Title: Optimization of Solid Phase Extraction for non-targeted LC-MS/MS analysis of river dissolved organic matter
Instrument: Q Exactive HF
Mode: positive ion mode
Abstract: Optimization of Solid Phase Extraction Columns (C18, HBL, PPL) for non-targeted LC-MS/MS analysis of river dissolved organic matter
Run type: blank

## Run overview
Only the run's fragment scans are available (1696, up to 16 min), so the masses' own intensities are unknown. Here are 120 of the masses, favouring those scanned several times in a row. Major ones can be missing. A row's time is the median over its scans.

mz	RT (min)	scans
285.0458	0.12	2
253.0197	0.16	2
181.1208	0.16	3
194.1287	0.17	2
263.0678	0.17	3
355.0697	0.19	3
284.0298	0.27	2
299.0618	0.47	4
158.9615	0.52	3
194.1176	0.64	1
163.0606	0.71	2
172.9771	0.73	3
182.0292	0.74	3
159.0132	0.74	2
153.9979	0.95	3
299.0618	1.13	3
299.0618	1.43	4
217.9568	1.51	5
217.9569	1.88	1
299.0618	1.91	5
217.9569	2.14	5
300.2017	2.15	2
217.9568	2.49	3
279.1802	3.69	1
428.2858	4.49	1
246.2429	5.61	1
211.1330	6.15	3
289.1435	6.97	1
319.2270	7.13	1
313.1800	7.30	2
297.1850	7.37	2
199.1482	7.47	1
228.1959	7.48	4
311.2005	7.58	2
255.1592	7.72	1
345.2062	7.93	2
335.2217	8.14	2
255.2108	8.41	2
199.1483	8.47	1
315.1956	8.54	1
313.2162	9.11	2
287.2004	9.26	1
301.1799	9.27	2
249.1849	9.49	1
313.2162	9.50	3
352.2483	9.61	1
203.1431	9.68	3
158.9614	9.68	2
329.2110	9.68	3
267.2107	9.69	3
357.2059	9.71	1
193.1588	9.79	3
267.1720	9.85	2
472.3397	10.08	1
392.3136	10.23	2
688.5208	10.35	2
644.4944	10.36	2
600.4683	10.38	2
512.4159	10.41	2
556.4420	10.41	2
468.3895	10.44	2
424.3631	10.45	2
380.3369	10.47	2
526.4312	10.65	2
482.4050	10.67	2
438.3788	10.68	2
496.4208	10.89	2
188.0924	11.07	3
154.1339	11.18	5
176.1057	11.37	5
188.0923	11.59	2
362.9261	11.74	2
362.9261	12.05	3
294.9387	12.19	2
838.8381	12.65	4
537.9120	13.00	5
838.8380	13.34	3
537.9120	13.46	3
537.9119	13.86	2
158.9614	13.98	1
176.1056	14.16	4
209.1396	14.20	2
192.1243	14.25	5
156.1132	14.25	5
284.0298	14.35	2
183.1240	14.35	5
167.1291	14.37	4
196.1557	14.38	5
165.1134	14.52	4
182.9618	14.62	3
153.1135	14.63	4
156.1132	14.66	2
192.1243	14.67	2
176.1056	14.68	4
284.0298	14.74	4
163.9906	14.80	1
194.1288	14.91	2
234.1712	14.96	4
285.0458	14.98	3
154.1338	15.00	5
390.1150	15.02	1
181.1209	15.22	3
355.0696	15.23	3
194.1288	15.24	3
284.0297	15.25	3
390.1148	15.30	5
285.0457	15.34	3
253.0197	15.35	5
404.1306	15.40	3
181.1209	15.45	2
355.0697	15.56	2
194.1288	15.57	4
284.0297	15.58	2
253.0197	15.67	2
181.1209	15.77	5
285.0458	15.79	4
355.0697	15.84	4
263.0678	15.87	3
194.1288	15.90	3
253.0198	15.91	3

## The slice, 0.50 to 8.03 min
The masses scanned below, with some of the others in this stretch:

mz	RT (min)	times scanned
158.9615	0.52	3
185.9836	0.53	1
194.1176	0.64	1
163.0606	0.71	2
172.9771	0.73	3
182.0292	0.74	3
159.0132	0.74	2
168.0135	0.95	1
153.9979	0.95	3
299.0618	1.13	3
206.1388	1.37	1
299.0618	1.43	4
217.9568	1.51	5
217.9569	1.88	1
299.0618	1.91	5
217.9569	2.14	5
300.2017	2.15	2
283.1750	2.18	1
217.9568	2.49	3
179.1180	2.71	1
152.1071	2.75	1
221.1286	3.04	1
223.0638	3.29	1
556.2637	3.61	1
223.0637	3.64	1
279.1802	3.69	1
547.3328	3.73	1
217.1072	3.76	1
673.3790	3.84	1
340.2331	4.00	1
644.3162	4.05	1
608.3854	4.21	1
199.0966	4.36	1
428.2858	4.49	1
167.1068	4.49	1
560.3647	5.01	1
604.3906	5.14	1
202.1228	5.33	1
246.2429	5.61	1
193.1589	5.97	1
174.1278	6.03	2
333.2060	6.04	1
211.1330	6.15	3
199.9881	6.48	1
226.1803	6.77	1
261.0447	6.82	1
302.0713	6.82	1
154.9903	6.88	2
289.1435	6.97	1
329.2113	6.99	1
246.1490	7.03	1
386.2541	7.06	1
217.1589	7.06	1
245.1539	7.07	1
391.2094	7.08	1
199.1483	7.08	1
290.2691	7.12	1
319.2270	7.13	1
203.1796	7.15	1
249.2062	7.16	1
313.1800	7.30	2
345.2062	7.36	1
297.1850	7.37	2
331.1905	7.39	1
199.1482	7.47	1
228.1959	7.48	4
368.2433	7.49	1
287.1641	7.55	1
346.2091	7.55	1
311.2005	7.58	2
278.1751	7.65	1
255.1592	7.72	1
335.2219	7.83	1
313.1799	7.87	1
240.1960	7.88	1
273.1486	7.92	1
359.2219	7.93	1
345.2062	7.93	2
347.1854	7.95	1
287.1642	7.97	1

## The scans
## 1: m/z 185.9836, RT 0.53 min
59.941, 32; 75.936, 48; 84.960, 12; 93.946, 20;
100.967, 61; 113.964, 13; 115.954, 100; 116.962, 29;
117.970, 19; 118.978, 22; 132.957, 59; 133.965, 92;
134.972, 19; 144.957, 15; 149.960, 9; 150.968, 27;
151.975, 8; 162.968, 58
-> Likely inorganic or metal-containing ion.

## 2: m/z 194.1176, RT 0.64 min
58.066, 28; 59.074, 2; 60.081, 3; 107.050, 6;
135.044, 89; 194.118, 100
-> C11H16NO2+; most likely C11H16NO2 as [M]+. No structure assigned.
Assigned peaks:
m/z 58.066 C3H8N+
m/z 107.050 C7H7O+ (C4H9NO lost)
m/z 135.044 C8H7O2+ (C3H9N lost)
m/z 194.118 precursor
Chance of each structure for C11H16NO2 [M]+:
(4-carboxyphenyl)methyl-trimethylazanium, C[N+](C)(C)Cc1ccc(C(=O)O)cc1, p=55%
(3-carboxyphenyl)methyl-trimethylazanium, C[N+](C)(C)Cc1cccc(C(=O)O)c1, p=6%
other, p=39%

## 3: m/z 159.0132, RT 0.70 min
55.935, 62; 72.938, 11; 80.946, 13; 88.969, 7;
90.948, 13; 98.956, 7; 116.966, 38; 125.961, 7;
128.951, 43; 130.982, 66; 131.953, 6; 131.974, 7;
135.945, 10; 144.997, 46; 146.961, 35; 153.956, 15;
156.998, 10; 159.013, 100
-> Likely inorganic or metal-containing ion.

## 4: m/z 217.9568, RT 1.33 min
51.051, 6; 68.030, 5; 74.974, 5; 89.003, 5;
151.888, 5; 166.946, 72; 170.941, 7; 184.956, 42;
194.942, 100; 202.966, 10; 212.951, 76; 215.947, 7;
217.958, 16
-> Likely inorganic or metal-containing ion.

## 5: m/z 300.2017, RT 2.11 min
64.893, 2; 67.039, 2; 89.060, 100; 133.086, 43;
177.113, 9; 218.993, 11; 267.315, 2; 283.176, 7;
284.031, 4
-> Likely Hexaethylene glycol, OCCOCCOCCOCCOCCOCCO (C12H26O7, [M+NH4]+).
Assigned peaks:
m/z 89.060 C4H9O2+ (piece *CCOCCO)
m/z 133.086 C6H13O3+ (piece *CCOCCOCCO)
m/z 283.176 C12H27O7+ (NH3 lost)
Chance of each structure for C12H26O7 [M+NH4]+:
Hexaethylene glycol, OCCOCCOCCOCCOCCOCCO, p=86%
other, p=14%

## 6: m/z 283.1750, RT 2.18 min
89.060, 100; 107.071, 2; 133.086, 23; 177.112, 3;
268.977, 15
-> Elutes with scan 5, and together they fit one molecule, C12H26O7, as [M+NH4]+ there and [M+H]+ here. Likely Hexaethylene glycol, OCCOCCOCCOCCOCCOCCO (C12H26O7, [M+H]+). Class: Organooxygen compounds.
Assigned peaks:
m/z 89.060 C4H9O2+ (piece *CCOCCO)
m/z 133.086 C6H13O3+ (piece *CCOCCOCCO)
Chance of each structure for C12H26O7 [M+H]+:
Hexaethylene glycol, OCCOCCOCCOCCOCCOCCO, p=82%
other, p=18%

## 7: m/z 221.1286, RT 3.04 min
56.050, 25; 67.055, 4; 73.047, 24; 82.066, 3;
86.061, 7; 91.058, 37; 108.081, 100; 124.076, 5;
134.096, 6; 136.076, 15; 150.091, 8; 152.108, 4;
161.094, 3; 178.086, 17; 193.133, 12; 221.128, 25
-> C12H17N2O2+; most likely C12H16N2O2 as [M+H]+. No structure assigned.
Assigned peaks:
m/z 56.050 C3H6N+
m/z 86.061 C4H8NO+
m/z 108.081 C7H10N+
m/z 124.076 C7H10NO+ (C5H7NO lost)
m/z 136.076 C8H10NO+ (C4H7NO lost)
m/z 150.091 C9H12NO+ (C3H5NO lost)
m/z 178.086 C10H12NO2+ (C2H5N lost)
m/z 221.128 precursor

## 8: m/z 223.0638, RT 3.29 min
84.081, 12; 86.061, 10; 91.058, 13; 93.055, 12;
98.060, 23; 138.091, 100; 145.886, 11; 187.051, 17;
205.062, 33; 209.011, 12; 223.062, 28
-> Small ions: 93.055 C3H9O3+, 84.081 C5H10N+.

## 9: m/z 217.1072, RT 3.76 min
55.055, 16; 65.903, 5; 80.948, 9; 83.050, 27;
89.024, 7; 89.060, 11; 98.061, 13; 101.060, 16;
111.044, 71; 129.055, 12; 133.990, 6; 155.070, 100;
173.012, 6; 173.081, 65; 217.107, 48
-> C10H17O5+; most likely C10H16O5 as [M+H]+. No structure assigned.
Assigned peaks:
m/z 55.055 C4H7+
m/z 83.050 C5H7O+
m/z 89.024 C3H5O3+
m/z 89.060 C4H9O2+
m/z 101.060 C5H9O2+
m/z 111.044 C6H7O2+
m/z 129.055 C6H9O3+ (C4H8O2 lost)
m/z 155.070 C8H11O3+ (C2H6O2 lost)
m/z 173.081 C8H13O4+ (C2H4O lost)
m/z 217.107 precursor

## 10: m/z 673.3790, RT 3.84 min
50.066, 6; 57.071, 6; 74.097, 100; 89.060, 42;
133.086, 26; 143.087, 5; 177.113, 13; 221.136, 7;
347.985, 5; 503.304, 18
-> Small ions: 133.086 C6H13O3+, 89.060 C4H9O2+, 74.097 C4H12N+. Often a marker: 133.086 (polyethylene glycol unit), 89.060 (polyethylene glycol unit); isomers are possible.

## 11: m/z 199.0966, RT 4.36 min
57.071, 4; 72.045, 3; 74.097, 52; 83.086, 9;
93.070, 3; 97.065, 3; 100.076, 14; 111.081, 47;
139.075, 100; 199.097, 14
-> C10H15O4+; most likely C10H14O4 as [M+H]+. No structure assigned.
Assigned peaks:
m/z 57.071 C4H9+
m/z 83.086 C6H11+
m/z 111.081 C7H11O+ (C3H4O3 lost)
m/z 139.075 C8H11O2+ (C2H4O2 lost)
m/z 199.097 precursor

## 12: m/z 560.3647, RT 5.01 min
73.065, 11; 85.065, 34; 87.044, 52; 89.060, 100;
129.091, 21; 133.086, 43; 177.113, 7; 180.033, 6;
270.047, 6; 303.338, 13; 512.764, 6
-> Tentatively C=CCOCCOCCOCCOCCOCCOCCOCCOCCOCCOCCOCCO (C25H50O12, [M+NH4]+). Class: Organooxygen compounds.
Assigned peaks:
m/z 73.065 C4H9O+
m/z 85.065 C5H9O+
m/z 87.044 C4H7O2+
m/z 89.060 C4H9O2+
m/z 129.091 C7H13O2+
m/z 133.086 C6H13O3+
m/z 177.113 C8H17O4+
Chance of each structure for C25H50O12 [M+NH4]+:
C=CCOCCOCCOCCOCCOCCOCCOCCOCCOCCOCCOCCO, p=60%
other, p=40%

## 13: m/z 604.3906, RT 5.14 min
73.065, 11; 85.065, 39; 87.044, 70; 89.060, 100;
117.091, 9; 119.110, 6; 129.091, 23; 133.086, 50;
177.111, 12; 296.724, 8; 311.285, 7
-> Tentatively C=CCOCCOCCOCCOCCOCCOCCOCCOCCOCCOCCOCCOCCO (C27H54O13, [M+NH4]+). Class: Organooxygen compounds.
Assigned peaks:
m/z 73.065 C4H9O+
m/z 85.065 C5H9O+
m/z 87.044 C4H7O2+
m/z 89.060 C4H9O2+
m/z 117.091 C6H13O2+
m/z 129.091 C7H13O2+
m/z 133.086 C6H13O3+
Chance of each structure for C27H54O13 [M+NH4]+:
C=CCOCCOCCOCCOCCOCCOCCOCCOCCOCCOCCOCCOCCO, p=55%
other, p=45%

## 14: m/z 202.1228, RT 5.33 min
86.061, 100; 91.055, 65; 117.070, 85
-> C13H16NO+; most likely C13H15NO as [M+H]+. No structure assigned.
Assigned peaks:
m/z 86.061 C4H8NO+
m/z 91.055 C7H7+
m/z 117.070 C9H9+ (C4H7NO lost)

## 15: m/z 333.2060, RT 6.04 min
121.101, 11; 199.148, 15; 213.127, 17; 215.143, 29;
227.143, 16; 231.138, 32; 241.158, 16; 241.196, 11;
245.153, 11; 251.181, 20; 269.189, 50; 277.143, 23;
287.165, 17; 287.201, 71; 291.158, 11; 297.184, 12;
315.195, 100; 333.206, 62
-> C20H29O4+; most likely C20H28O4 as [M+H]+. No structure assigned.
Assigned peaks:
m/z 121.101 C9H13+
m/z 199.148 C15H19+
m/z 213.127 C15H17O+
m/z 215.143 C15H19O+
m/z 227.143 C16H19O+
m/z 231.138 C15H19O2+
m/z 241.158 C17H21O+ (C3H8O3 lost)
m/z 241.196 C18H25+ (C2H4O4 lost)
m/z 245.153 C16H21O2+ (C4H8O2 lost)
m/z 251.181 C19H23+
m/z 277.143 C16H21O4+ (C4H8 lost)
m/z 287.165 C18H23O3+ (C2H6O lost)
m/z 287.201 C19H27O2+ (CH2O2 lost)
m/z 315.195 C20H27O3+ (H2O lost)
m/z 333.206 precursor
Chance of each structure for C20H28O4 [M+H]+:
CC(C)(O)c1ccc2c(c1)C(O)CC1C(C)(C(=O)O)CCCC21C, p=22%
C=CC1(C)CCC2=C(C(=O)CC3C(C)(C(=O)O)CCCC23C)C1O, p=8%
other, p=70%

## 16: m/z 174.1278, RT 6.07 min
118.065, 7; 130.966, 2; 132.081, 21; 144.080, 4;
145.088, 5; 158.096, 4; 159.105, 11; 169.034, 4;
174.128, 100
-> [M+H]+ of C12H15N; probably 2,2,4-Trimethyl-1,2-dihydroquinoline, CC1=CC(C)(C)Nc2ccccc21 or a near isomer. Class: Quinolines and derivatives.
Assigned peaks:
m/z 118.065 C8H8N+ (C4H8 lost)
m/z 132.081 C9H10N+ (C3H6 lost)
m/z 144.080 C10H10N+ (C2H6 lost)
m/z 145.088 C10H11N+•
m/z 158.096 C11H12N+ (CH4 lost)
m/z 159.105 C11H13N+•
m/z 174.128 precursor
Chance of each structure for C12H15N [M+H]+:
2,2,4-Trimethyl-1,2-dihydroquinoline, CC1=CC(C)(C)Nc2ccccc21, p=47%
other, p=53%

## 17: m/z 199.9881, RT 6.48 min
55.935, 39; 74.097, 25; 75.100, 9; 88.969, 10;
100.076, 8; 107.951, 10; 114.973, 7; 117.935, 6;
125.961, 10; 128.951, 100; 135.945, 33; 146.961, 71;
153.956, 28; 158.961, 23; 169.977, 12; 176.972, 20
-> Likely inorganic or metal-containing ion.

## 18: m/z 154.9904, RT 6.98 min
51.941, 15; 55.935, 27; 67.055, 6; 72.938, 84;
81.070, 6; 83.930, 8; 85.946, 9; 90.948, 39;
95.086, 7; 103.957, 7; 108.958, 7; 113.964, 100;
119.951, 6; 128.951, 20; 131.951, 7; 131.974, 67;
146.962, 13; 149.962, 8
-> Likely inorganic or metal-containing ion.

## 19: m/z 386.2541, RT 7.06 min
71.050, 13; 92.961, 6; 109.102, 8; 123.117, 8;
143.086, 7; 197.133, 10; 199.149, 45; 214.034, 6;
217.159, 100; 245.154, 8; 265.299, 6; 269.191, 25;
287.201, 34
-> C20H36NO6+; most likely C20H32O6 as [M+NH4]+. No structure assigned.
Assigned peaks:
m/z 71.050 C4H7O+
m/z 109.102 C8H13+
m/z 123.117 C9H15+
m/z 143.086 C11H11+
m/z 197.133 C15H17+
m/z 199.149 C15H19+
m/z 269.191 C19H25O+
m/z 287.201 C19H27O2+

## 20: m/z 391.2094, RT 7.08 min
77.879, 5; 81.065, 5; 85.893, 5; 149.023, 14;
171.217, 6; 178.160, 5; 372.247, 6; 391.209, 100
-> Comes out with scan 19, and together they fit one molecule, C20H32O6, as [M+NH4]+ there and [M+Na]+ here. That would make the ion C20H32NaO6+.

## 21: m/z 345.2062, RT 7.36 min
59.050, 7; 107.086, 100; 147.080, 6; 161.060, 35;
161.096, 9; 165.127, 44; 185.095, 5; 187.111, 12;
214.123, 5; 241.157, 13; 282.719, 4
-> C21H29O4+; most likely C21H28O4 as [M+H]+. No structure assigned.
Assigned peaks:
m/z 59.050 C3H7O+
m/z 107.086 C8H11+
m/z 147.080 C10H11O+
m/z 161.060 C10H9O2+
m/z 161.096 C11H13O+
m/z 165.127 C11H17O+
m/z 187.111 C13H15O+

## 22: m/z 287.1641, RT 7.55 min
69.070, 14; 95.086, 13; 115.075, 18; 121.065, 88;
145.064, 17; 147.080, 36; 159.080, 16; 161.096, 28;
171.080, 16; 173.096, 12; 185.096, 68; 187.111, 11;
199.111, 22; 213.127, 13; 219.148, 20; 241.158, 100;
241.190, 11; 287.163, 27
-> C18H23O3+; most likely C18H22O3 as [M+H]+. No structure assigned.
Assigned peaks:
m/z 69.070 C5H9+
m/z 95.086 C7H11+
m/z 115.075 C6H11O2+
m/z 121.065 C8H9O+
m/z 145.064 C10H9O+
m/z 147.080 C10H11O+
m/z 159.080 C11H11O+
m/z 161.096 C11H13O+
m/z 171.080 C12H11O+
m/z 173.096 C12H13O+
m/z 185.096 C13H13O+
m/z 187.111 C13H15O+
m/z 199.111 C14H15O+ (C4H8O2 lost)
m/z 213.127 C15H17O+ (C3H6O2 lost)
m/z 241.158 C17H21O+ (CH2O2 lost)
m/z 287.163 precursor

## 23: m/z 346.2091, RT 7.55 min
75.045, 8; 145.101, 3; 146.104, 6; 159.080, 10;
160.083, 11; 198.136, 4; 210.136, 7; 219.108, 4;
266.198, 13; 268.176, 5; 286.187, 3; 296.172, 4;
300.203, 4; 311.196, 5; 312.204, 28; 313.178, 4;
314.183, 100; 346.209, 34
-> Precursor loses CH4O to 314.183. Small ions: 75.045 C3H7O2+.

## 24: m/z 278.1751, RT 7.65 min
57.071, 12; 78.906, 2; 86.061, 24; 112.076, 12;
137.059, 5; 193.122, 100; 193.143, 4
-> C16H24NO3+; most likely C16H23NO3 as [M+H]+. No structure assigned.
Assigned peaks:
m/z 57.071 C4H9+
m/z 86.061 C4H8NO+
m/z 112.076 C6H10NO+
m/z 137.059 C8H9O2+
m/z 193.122 C12H17O2+ (C4H7NO lost)

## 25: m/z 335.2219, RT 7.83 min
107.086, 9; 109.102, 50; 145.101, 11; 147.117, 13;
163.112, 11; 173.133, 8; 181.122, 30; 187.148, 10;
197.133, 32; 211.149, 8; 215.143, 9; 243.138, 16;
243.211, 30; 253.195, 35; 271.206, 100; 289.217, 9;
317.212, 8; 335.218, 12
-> C20H31O4+; most likely C20H30O4 as [M+H]+. No structure assigned.
Assigned peaks:
m/z 107.086 C8H11+
m/z 109.102 C8H13+
m/z 145.101 C11H13+
m/z 147.117 C11H15+
m/z 163.112 C11H15O+
m/z 173.133 C13H17+
m/z 181.122 C11H17O2+
m/z 187.148 C14H19+
m/z 215.143 C15H19O+
m/z 243.211 C18H27+ (C2H4O4 lost)
m/z 253.195 C19H25+
m/z 271.206 C19H27O+ (CH2O2 + H2O lost)
m/z 289.217 C19H29O2+ (CH2O2 lost)
m/z 317.212 C20H29O3+ (H2O lost)
Chance of each structure for C20H30O4 [M+H]+:
C=CC1(C)CC(O)C2(CCC3C(C)(C(=O)O)CCCC3(C)C2=O)C1, p=7%
CC(C)C1(O)C=C2C(=O)CC3C(C)(C(=O)O)CCCC3(C)C2CC1, p=3%
other, p=90%

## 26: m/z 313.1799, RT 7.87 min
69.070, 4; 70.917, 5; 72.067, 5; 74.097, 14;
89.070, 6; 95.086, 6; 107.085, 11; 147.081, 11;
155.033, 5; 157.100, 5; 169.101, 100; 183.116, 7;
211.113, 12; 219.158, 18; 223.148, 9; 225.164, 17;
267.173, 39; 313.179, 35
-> Ion formula C20H25O3+; adduct and structure open.
Assigned peaks:
m/z 69.070 C5H9+
m/z 95.086 C7H11+
m/z 107.085 C8H11+
m/z 147.081 C10H11O+
m/z 169.101 C13H13+
m/z 183.116 C14H15+
m/z 211.113 C15H15O+
m/z 223.148 C17H19+ (C3H6O3 lost)
m/z 225.164 C17H21+ (C3H4O3 lost)
m/z 313.179 precursor

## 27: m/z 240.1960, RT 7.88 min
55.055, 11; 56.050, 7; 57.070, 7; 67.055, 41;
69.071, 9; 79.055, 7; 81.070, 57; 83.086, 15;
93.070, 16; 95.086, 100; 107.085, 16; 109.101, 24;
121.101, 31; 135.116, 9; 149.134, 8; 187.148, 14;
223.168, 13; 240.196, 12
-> Ion formula C14H26NO2+; adduct and structure open.
Assigned peaks:
m/z 55.055 C4H7+
m/z 57.070 C4H9+
m/z 67.055 C5H7+
m/z 69.071 C5H9+
m/z 79.055 C6H7+
m/z 81.070 C6H9+
m/z 83.086 C6H11+
m/z 93.070 C7H9+
m/z 95.086 C7H11+
m/z 107.085 C8H11+
m/z 109.101 C8H13+
m/z 121.101 C9H13+
m/z 149.134 C11H17+ (C3H9NO2 lost)
m/z 187.148 C14H19+ (2 H2O + NH3 lost)
m/z 240.196 precursor

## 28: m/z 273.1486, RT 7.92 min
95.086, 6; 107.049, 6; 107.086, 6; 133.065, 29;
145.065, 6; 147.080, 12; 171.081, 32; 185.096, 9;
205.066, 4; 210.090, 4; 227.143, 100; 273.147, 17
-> Ion formula C17H21O3+; adduct and structure open.
Assigned peaks:
m/z 95.086 C7H11+
m/z 107.049 C7H7O+
m/z 107.086 C8H11+
m/z 133.065 C9H9O+
m/z 145.065 C10H9O+
m/z 147.080 C10H11O+
m/z 171.081 C12H11O+
m/z 185.096 C13H13O+ (C4H8O2 lost)
m/z 227.143 C16H19O+ (CH2O2 lost)
m/z 273.147 precursor

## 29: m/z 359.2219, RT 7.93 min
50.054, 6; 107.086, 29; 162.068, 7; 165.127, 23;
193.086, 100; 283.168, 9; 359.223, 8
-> Ion formula C22H31O4+; adduct and structure open.
Assigned peaks:
m/z 107.086 C8H11+
m/z 165.127 C11H17O+
m/z 193.086 C11H13O3+
m/z 359.223 precursor

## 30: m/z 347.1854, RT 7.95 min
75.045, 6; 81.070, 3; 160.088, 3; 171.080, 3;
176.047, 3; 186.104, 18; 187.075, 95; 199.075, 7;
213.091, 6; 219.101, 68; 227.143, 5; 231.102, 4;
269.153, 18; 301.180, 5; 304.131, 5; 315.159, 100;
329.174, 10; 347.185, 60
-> Ion formula C20H27O5+; adduct and structure open.
Assigned peaks:
m/z 75.045 C3H7O2+
m/z 186.104 C13H14O+•
m/z 187.075 C12H11O2+
m/z 199.075 C13H11O2+
m/z 213.091 C14H13O2+
m/z 219.101 C13H15O3+
m/z 227.143 C16H19O+
m/z 231.102 C14H15O3+
m/z 269.153 C18H21O2+ (C2H6O3 lost)
m/z 301.180 C19H25O3+ (CH2O2 lost)
m/z 315.159 C19H23O4+ (CH4O lost)
m/z 329.174 C20H25O4+ (H2O lost)
m/z 347.185 precursor

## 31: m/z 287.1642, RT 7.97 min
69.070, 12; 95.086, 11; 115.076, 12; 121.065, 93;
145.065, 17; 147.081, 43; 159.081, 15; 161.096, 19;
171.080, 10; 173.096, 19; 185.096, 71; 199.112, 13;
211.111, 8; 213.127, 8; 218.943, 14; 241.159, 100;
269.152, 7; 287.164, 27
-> Ion formula C18H23O3+; adduct and structure open.
Assigned peaks:
m/z 69.070 C5H9+
m/z 95.086 C7H11+
m/z 115.076 C6H11O2+
m/z 121.065 C8H9O+
m/z 145.065 C10H9O+
m/z 147.081 C10H11O+
m/z 159.081 C11H11O+
m/z 161.096 C11H13O+
m/z 171.080 C12H11O+
m/z 173.096 C12H13O+
m/z 185.096 C13H13O+
m/z 199.112 C14H15O+ (C4H8O2 lost)
m/z 211.111 C15H15O+ (C3H8O2 lost)
m/z 213.127 C15H17O+ (C3H6O2 lost)
m/z 241.159 C17H21O+ (CH2O2 lost)
m/z 287.164 precursor

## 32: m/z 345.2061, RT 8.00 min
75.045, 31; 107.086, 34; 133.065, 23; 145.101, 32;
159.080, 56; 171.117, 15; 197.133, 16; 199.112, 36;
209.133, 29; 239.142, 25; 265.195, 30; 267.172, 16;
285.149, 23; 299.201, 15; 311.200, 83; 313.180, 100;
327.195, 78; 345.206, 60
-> Ion formula C21H29O4+; adduct and structure open.
Assigned peaks:
m/z 75.045 C3H7O2+
m/z 107.086 C8H11+
m/z 133.065 C9H9O+
m/z 145.101 C11H13+
m/z 159.080 C11H11O+
m/z 171.117 C13H15+
m/z 197.133 C15H17+
m/z 199.112 C14H15O+
m/z 209.133 C16H17+
m/z 265.195 C20H25+ (CH4O4 lost)
m/z 285.149 C18H21O3+ (C3H8O lost)
m/z 299.201 C20H27O2+ (CH2O2 lost)
m/z 313.180 C20H25O3+ (CH4O lost)
m/z 327.195 C21H27O3+ (H2O lost)
m/z 345.206 precursor

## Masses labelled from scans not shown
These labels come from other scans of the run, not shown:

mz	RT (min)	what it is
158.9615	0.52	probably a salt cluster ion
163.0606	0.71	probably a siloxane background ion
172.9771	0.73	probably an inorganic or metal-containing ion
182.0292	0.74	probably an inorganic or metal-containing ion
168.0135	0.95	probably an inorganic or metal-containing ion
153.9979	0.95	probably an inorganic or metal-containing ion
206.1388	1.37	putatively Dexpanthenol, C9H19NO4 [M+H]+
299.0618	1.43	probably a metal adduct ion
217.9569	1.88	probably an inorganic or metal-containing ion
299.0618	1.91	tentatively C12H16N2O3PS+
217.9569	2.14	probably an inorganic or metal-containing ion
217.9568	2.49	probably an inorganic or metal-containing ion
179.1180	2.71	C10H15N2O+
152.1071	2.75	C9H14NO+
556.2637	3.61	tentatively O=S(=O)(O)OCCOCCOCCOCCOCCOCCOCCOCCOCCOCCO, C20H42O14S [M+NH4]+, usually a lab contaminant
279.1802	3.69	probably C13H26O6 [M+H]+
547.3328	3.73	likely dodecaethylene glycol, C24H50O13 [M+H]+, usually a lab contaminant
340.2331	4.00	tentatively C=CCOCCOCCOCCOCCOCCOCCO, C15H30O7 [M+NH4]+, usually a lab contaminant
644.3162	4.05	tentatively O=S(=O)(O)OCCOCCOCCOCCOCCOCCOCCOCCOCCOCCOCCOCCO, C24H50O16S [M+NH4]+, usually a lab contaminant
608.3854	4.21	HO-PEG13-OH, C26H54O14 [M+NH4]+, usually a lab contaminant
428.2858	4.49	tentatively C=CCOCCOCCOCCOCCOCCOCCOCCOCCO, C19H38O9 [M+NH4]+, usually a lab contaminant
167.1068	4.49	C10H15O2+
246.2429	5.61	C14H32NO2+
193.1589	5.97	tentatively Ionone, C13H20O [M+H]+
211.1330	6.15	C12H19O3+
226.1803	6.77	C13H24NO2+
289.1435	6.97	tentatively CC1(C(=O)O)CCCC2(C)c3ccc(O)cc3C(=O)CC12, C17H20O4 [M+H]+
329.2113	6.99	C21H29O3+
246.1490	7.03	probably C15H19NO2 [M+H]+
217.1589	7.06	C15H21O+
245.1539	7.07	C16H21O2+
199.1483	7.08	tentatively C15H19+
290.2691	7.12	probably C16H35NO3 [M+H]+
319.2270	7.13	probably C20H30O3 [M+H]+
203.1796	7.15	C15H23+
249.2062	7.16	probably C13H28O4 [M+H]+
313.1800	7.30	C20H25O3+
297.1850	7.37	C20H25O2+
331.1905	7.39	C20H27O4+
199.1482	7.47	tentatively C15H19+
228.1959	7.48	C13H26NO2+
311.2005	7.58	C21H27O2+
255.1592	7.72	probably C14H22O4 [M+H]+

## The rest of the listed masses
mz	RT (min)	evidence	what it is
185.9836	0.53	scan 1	probably an inorganic or metal-containing ion
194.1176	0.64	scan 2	probably C11H16NO2 [M]+
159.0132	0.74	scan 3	probably an inorganic or metal-containing ion
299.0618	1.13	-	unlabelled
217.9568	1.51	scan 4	probably an inorganic or metal-containing ion
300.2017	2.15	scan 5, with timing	probably [M+NH4]+ of the molecule that gives 283.1750 (likely Hexaethylene glycol), usually a lab contaminant
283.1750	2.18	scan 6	likely Hexaethylene glycol, C12H26O7 [M+H]+, usually a lab contaminant
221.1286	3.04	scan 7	probably C12H16N2O2 [M+H]+
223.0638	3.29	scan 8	unlabelled
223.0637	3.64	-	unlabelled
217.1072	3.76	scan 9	probably C10H16O5 [M+H]+
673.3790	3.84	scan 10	unlabelled
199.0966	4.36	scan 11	probably C10H14O4 [M+H]+
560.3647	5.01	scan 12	tentatively C=CCOCCOCCOCCOCCOCCOCCOCCOCCOCCOCCOCCO, C25H50O12 [M+NH4]+, usually a lab contaminant
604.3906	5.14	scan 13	tentatively C=CCOCCOCCOCCOCCOCCOCCOCCOCCOCCOCCOCCOCCO, C27H54O13 [M+NH4]+, usually a lab contaminant
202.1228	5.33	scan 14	probably C13H15NO [M+H]+
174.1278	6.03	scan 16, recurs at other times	likely 2,2,4-Trimethyl-1,2-dihydroquinoline or an isomer, C12H15N [M+H]+, usually a lab contaminant (perhaps background, or a peak's tail)
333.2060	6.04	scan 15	probably C20H28O4 [M+H]+
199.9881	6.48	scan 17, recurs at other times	probably an inorganic or metal-containing ion (perhaps background, or a peak's tail)
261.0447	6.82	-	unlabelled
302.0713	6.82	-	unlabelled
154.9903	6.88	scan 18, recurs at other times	probably an inorganic or metal-containing ion (perhaps background, or a peak's tail)
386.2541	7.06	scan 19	probably C20H32O6 [M+NH4]+
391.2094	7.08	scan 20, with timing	probably [M+Na]+ of the molecule that gives 386.2541 (C20H32O6)
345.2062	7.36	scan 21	probably C21H28O4 [M+H]+
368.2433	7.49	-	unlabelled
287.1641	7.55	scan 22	probably C18H22O3 [M+H]+
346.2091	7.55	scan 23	unlabelled
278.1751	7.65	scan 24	probably C16H23NO3 [M+H]+
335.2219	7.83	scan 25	probably C20H30O4 [M+H]+
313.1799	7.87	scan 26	C20H25O3+
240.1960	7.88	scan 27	C14H26NO2+
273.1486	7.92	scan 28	C17H21O3+
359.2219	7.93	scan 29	C22H31O4+
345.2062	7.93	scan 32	C21H29O4+
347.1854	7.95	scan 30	C20H27O5+
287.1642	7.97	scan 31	C18H23O3+

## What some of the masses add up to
- At 2.18 min, 2 masses probably come from one molecule, likely Hexaethylene glycol (C12H26O7), usually a lab contaminant: 283.1750 [M+H]+ and 300.2017 [M+NH4]+.
- At 7.06 min, 2 masses probably come from one molecule, C20H32O6: 386.2541 [M+NH4]+ and 391.2094 [M+Na]+.